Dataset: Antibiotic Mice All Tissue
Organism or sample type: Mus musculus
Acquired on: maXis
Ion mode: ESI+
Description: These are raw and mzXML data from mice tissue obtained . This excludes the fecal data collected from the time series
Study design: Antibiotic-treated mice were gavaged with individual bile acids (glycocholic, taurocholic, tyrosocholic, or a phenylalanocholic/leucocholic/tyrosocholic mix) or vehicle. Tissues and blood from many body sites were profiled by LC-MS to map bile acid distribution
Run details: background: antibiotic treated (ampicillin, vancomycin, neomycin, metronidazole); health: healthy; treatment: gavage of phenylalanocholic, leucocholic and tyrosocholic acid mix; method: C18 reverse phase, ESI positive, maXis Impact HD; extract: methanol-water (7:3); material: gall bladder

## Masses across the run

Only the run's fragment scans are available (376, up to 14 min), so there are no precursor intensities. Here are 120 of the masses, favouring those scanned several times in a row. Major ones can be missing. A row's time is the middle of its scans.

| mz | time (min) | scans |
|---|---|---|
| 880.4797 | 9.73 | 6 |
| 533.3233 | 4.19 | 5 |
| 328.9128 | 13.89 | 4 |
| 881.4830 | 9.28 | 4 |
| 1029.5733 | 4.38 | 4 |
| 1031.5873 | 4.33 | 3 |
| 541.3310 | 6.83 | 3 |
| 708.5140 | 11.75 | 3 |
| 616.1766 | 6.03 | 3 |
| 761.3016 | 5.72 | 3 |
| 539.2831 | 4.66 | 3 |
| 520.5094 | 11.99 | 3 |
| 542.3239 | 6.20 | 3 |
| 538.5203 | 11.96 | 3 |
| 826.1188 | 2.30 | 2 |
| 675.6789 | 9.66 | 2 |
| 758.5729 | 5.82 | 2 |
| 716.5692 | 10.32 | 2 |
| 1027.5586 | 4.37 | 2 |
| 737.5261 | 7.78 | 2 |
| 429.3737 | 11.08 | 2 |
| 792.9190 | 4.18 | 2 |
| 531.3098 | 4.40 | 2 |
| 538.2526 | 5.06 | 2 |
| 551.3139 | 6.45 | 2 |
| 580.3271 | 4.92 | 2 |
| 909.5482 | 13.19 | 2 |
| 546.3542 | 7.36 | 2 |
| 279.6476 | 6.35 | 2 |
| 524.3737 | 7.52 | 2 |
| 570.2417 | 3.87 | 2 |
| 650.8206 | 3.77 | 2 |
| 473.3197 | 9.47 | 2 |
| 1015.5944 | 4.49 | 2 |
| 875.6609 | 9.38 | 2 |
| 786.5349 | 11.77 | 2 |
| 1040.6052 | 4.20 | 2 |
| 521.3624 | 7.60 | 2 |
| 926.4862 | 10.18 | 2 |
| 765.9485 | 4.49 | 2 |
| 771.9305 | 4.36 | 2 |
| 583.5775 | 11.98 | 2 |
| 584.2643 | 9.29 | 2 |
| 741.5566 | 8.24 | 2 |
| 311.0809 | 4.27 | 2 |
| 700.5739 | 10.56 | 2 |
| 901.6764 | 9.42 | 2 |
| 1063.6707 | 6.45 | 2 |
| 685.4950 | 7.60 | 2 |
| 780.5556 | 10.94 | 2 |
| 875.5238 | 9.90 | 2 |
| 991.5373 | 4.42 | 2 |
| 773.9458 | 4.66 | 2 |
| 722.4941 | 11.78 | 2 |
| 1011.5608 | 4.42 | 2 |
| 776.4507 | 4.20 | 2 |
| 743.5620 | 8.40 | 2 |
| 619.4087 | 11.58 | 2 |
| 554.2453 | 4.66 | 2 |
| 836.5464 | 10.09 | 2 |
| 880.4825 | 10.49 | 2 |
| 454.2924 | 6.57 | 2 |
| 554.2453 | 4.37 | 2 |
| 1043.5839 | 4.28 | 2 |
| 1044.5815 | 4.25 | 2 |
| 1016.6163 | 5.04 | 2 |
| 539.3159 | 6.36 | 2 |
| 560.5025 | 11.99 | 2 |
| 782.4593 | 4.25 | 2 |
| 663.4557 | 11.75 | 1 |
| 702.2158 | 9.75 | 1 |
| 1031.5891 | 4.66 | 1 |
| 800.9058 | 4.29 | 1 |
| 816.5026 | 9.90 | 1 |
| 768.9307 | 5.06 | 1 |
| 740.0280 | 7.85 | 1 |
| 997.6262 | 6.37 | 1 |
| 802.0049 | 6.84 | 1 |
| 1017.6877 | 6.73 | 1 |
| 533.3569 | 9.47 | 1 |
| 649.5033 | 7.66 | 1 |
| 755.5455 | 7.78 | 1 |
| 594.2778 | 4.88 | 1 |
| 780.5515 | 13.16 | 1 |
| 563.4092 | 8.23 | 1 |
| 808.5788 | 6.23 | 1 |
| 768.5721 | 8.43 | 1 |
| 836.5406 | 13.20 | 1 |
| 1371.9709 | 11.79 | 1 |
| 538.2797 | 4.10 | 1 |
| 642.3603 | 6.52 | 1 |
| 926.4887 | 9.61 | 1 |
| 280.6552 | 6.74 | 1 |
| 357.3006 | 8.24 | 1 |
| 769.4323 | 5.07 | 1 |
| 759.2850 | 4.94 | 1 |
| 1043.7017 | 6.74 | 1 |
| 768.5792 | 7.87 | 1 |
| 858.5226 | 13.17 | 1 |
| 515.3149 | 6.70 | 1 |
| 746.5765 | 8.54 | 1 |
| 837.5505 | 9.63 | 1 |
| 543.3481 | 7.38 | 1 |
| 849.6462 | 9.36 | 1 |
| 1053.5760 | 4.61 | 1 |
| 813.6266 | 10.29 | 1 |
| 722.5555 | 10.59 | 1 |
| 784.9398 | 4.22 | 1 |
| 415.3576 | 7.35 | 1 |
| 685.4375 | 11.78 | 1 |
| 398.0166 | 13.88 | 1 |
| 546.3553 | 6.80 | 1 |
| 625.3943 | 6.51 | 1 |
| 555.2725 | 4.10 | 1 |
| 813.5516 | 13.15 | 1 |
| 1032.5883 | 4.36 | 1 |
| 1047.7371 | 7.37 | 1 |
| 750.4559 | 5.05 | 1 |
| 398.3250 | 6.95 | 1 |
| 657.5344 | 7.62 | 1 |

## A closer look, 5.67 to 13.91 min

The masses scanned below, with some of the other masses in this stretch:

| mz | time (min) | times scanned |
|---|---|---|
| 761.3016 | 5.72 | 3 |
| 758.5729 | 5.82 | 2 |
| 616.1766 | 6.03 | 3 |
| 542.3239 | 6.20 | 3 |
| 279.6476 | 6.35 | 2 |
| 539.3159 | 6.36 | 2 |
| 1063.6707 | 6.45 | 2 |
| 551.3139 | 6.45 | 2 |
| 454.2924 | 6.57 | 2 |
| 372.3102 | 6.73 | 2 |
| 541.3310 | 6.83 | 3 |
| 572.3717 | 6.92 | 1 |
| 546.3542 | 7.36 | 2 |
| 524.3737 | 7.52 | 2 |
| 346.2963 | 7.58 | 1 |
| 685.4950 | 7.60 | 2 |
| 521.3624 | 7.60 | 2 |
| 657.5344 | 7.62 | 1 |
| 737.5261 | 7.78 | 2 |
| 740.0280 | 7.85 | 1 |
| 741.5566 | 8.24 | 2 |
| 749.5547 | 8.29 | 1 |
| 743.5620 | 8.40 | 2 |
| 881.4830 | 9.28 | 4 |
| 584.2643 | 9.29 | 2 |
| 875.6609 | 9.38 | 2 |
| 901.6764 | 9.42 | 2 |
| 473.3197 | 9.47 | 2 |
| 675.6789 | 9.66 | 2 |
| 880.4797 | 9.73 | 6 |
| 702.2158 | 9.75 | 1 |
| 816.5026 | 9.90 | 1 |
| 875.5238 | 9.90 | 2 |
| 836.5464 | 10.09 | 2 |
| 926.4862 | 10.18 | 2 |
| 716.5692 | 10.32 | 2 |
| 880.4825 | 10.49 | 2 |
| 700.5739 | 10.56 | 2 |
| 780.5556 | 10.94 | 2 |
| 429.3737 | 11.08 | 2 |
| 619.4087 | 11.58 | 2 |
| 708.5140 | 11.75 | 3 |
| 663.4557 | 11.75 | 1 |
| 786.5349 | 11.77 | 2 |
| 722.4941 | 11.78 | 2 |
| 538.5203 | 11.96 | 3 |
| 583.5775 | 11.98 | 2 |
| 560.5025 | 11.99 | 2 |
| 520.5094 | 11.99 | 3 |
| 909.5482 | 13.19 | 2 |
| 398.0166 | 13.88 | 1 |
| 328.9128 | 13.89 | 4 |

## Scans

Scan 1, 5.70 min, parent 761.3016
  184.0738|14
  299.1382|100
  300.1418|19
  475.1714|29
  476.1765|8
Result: Tentatively Bilirubin glucuronide, C=CC1=C(C)C(=Cc2[nH]c(Cc3[nH]c(C=C4NC(=O)C(C)=C4C=C)c(C)c3CCC(=O)O)c(CCC(=O)OC3OC(C(=O)O)C(O)C(O)C3O)c2C)NC1=O or a related isomer (C39H44N4O12, [M+H]+). Class: Tetrapyrroles and derivatives.
Chance of each structure for C39H44N4O12 [M+H]+:
- Bilirubin glucuronide, C=CC1=C(C)C(=Cc2[nH]c(Cc3[nH]c(C=C4NC(=O)C(C)=C4C=C)c(C)c3CCC(=O)O)c(CCC(=O)OC3OC(C(=O)O)C(O)C(O)C3O)c2C)NC1=O 0.23
- mono(glucosyluronic acid)bilirubin, C=CC1=C(C)C(=Cc2[nH]c(Cc3[nH]c(C=C4NC(=O)C(C)=C4C=C)c(C)c3CCC(=O)OC3OC(C(=O)O)C(O)C(O)C3O)c(CCC(=O)O)c2C)NC1=O 0.21
- C=CC1=C(C)C(=Cc2[nH]c(Cc3[nH]c(C=C4NC(=O)C(C)=C4C=C)c(C)c3CCC(=O)O)c(CCC(=O)OC3C(O)C(O)OC(C(=O)O)C3O)c2C)NC1=O 0.03
- C=CC1=C(C)C(=Cc2[nH]c(Cc3[nH]c(C=C4NC(=O)C(C)=C4C=C)c(C)c3CCC(=O)O)c(CCC(=O)OC3C(O)OC(C(=O)O)C(O)C3O)c2C)NC1=O 0.03
- none of these 0.50

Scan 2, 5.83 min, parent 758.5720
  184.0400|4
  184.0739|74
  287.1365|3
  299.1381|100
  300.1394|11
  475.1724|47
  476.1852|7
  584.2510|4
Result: phosphatidylcholine; PC 34:2; C42H80NO8P; [M+H]+.

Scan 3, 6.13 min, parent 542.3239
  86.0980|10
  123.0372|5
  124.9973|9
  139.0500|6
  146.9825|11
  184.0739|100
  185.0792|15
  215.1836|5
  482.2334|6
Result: The ion is C28H49NO7P+. This scan alone may not settle the call.

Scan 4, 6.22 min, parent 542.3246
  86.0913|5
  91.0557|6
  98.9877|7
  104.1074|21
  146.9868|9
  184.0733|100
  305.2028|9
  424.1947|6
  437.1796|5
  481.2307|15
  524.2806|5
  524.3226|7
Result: Level 3: LPC 20:5 | C28H48NO7P | [M+H]+. Double-bond position and branching are not determined.

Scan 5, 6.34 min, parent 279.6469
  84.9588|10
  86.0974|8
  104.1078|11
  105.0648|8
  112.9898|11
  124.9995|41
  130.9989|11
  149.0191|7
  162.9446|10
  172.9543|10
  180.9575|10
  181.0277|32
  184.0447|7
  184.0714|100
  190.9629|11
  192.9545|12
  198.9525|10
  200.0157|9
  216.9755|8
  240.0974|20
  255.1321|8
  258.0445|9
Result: Unassigned.

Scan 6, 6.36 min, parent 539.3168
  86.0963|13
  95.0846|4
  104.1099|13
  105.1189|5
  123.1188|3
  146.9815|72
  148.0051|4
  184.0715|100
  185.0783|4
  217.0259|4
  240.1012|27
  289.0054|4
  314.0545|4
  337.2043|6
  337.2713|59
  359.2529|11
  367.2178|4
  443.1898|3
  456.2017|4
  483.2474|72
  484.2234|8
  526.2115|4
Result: Neutral losses: C6H12O6 to 359.2529. Small ions: 86.0963 C5H12N+.

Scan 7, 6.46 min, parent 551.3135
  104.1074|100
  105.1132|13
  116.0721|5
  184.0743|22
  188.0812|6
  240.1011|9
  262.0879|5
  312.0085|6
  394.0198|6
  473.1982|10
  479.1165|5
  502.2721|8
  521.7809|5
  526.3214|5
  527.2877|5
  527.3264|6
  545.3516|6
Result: Best ion formula, uncertain: C30H48O7P+. Another ion of the same compound would help confirm this. Some main peaks are unassigned, so the spectrum may be mixed.

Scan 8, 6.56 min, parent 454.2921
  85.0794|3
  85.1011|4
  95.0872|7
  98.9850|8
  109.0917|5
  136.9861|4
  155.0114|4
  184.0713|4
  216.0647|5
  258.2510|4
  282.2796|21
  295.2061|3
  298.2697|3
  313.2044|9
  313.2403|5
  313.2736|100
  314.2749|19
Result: lysophosphatidylethanolamine; LPE 16:0; C21H44NO7P; [M+H]+. The spectrum gives chain length, not branching or attachment site.

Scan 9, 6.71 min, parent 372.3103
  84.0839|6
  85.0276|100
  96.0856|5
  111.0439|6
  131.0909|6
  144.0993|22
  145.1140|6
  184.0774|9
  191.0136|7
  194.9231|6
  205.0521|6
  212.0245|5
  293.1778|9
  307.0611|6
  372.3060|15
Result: The ion is C21H42NO4+. Class: Fatty Acyls.

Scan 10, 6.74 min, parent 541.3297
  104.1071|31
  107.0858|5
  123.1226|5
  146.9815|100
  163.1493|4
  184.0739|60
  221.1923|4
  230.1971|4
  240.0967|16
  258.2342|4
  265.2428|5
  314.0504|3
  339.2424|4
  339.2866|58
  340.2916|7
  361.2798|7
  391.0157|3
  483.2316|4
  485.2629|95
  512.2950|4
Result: Small ions: 107.0858 C8H11+, 104.1071 C5H14NO+. Commonly read as 104.1071 (choline), though other structures fit.

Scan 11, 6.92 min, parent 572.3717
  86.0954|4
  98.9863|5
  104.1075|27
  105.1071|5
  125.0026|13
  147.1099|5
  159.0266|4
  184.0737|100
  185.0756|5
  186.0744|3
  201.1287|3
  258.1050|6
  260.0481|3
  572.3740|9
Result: Lipid: LPC 22:4 (C30H54NO7P, [M+H]+). Double-bond position and branching are not determined.

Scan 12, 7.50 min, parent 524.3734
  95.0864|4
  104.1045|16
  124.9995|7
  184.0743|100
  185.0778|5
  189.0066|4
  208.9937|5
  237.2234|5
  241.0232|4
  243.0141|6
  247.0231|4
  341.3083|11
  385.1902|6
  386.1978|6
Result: The ion is C26H55NO7P+. Class: Glycerophospholipids. This scan alone may not settle the call.

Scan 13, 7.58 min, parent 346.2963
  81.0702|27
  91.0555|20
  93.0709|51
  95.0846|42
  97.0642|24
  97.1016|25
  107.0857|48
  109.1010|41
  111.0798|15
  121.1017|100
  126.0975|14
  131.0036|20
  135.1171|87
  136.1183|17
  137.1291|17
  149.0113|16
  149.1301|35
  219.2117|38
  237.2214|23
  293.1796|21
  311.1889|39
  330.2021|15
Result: Small ions: 135.1171 C10H15+, 109.1010 C8H13+, 107.0857 C8H11+, 95.0846 C7H11+, 81.0702 C6H9+.

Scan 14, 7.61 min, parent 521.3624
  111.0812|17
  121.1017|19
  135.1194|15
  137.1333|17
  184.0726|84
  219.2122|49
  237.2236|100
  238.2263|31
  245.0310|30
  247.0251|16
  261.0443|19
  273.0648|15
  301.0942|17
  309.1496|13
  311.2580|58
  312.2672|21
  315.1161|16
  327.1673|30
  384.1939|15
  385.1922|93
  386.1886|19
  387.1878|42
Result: Not annotated.

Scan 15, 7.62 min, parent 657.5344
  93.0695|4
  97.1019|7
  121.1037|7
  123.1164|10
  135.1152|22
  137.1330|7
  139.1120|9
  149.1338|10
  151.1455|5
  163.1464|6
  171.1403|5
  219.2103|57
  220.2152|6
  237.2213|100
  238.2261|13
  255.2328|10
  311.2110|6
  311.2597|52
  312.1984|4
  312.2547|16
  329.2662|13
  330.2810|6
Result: Small ions: 139.1120 C9H15O+, 123.1164 C9H15+.

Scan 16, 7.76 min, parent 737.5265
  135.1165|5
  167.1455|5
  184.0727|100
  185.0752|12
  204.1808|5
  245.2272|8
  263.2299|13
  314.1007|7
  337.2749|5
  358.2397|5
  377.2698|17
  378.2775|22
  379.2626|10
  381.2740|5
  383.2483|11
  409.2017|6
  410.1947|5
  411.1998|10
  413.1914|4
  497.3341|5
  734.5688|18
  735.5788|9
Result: A weak lead: SM 36:6;O3, C41H73N2O7P, [M+H]+. This scan alone may not settle the call.

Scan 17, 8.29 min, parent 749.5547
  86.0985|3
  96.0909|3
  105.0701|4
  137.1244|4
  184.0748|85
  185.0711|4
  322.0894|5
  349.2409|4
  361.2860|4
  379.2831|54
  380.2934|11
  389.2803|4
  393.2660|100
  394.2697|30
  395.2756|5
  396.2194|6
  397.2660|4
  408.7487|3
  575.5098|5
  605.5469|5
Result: Candidate ion formulas, none certain: C41H79N2NaO6P+ 0.11.

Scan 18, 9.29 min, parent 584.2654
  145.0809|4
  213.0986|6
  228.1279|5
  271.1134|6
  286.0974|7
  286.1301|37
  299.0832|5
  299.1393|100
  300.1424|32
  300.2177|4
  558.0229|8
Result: No annotation.

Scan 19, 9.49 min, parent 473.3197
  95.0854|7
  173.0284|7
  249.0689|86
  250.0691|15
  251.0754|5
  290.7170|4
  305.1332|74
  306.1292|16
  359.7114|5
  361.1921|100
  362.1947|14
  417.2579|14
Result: Neutral losses: C4H8 to 417.2579. Small ions: 95.0854 C7H11+.

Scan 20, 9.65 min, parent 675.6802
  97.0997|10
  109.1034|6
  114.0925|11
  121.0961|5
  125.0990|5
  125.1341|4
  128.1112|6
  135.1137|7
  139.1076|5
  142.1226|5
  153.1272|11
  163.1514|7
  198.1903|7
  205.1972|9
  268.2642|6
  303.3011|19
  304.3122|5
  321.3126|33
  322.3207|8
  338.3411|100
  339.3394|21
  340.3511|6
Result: Possibly a dimer of the ion at 338.3411. Small ions: 153.1272 C10H17O+, 142.1226 C8H16NO+.

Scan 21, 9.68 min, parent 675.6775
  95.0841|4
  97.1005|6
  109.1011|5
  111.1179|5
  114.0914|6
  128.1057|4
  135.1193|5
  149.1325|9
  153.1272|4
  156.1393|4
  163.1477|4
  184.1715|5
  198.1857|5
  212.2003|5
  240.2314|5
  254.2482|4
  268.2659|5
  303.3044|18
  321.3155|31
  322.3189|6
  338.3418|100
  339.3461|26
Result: The ion is C44H87N2O2+. Class: Fatty Acyls.

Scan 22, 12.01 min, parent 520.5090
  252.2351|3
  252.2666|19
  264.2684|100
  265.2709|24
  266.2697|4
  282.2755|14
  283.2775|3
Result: Lipid: Cer 18:1;O2/16:0 (C34H67NO3, [M+H-H2O]+). Double-bond positions are not determined.

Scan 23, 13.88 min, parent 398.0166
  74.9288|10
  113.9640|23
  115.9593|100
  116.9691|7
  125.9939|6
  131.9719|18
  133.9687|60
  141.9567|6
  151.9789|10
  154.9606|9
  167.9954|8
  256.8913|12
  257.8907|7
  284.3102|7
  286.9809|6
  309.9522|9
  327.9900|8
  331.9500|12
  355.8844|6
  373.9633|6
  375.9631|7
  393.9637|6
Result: Reads as inorganic or metal-containing ion.

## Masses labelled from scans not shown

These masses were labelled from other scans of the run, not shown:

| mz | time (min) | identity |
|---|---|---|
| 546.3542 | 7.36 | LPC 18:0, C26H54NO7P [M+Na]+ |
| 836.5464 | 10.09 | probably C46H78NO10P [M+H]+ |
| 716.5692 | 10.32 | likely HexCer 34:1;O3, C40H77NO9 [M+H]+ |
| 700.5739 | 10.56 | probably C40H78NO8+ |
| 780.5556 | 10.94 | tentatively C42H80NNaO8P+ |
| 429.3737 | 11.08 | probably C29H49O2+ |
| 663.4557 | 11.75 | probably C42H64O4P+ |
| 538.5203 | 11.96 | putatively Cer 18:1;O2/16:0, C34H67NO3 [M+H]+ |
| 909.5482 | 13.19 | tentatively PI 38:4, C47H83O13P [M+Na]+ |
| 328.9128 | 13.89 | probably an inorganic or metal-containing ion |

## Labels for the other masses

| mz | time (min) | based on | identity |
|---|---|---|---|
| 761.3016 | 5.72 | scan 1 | tentatively Bilirubin glucuronide or an isomer, C39H44N4O12 [M+H]+ |
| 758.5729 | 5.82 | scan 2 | PC 34:2, C42H80NO8P [M+H]+ |
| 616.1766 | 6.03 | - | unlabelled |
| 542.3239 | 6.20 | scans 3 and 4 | LPC 20:5, C28H48NO7P [M+H]+ |
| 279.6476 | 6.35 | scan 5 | unlabelled |
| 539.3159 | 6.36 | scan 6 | unlabelled |
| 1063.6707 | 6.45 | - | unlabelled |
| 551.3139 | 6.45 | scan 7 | tentatively C30H48O7P+ (the spectrum may be mixed) |
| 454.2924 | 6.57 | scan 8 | LPE 16:0, C21H44NO7P [M+H]+ |
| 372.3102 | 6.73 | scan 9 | C21H42NO4+ |
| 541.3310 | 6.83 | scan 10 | unlabelled |
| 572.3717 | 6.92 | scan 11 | LPC 22:4, C30H54NO7P [M+H]+ |
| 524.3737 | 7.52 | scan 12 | probably C26H55NO7P+ |
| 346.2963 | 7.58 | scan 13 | unlabelled |
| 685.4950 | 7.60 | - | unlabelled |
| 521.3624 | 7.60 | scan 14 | unlabelled |
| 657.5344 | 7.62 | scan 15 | unlabelled |
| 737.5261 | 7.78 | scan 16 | tentatively SM 36:6;O3, C41H73N2O7P [M+H]+ |
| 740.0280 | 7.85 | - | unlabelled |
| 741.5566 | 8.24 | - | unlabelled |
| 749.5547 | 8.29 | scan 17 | unlabelled |
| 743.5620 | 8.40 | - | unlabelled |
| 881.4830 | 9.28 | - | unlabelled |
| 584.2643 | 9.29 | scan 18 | unlabelled |
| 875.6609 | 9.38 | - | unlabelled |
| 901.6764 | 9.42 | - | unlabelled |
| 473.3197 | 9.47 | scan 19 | unlabelled |
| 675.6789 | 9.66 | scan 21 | C44H87N2O2+ |
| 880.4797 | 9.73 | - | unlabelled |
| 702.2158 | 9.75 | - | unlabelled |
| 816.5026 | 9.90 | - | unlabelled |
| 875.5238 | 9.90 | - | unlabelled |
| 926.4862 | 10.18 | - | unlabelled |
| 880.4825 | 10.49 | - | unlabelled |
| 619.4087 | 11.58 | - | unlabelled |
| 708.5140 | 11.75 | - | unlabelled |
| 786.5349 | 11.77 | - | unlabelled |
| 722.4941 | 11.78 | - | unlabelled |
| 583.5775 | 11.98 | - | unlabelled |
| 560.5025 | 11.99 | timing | probably [M+Na]+ of the molecule that gives 538.5203 (putatively Cer 18:1;O2/16:0) |
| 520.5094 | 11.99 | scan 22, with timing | probably [M+H-H2O]+ of the molecule that gives 538.5203 (putatively Cer 18:1;O2/16:0) |
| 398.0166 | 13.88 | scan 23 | probably an inorganic or metal-containing ion |

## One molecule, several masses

- At 11.96 min, 3 masses probably come from one molecule, putatively Cer 18:1;O2/16:0 (C34H67NO3): 538.5203 [M+H]+, 560.5025 [M+Na]+ and 520.5094 [M+H-H2O]+.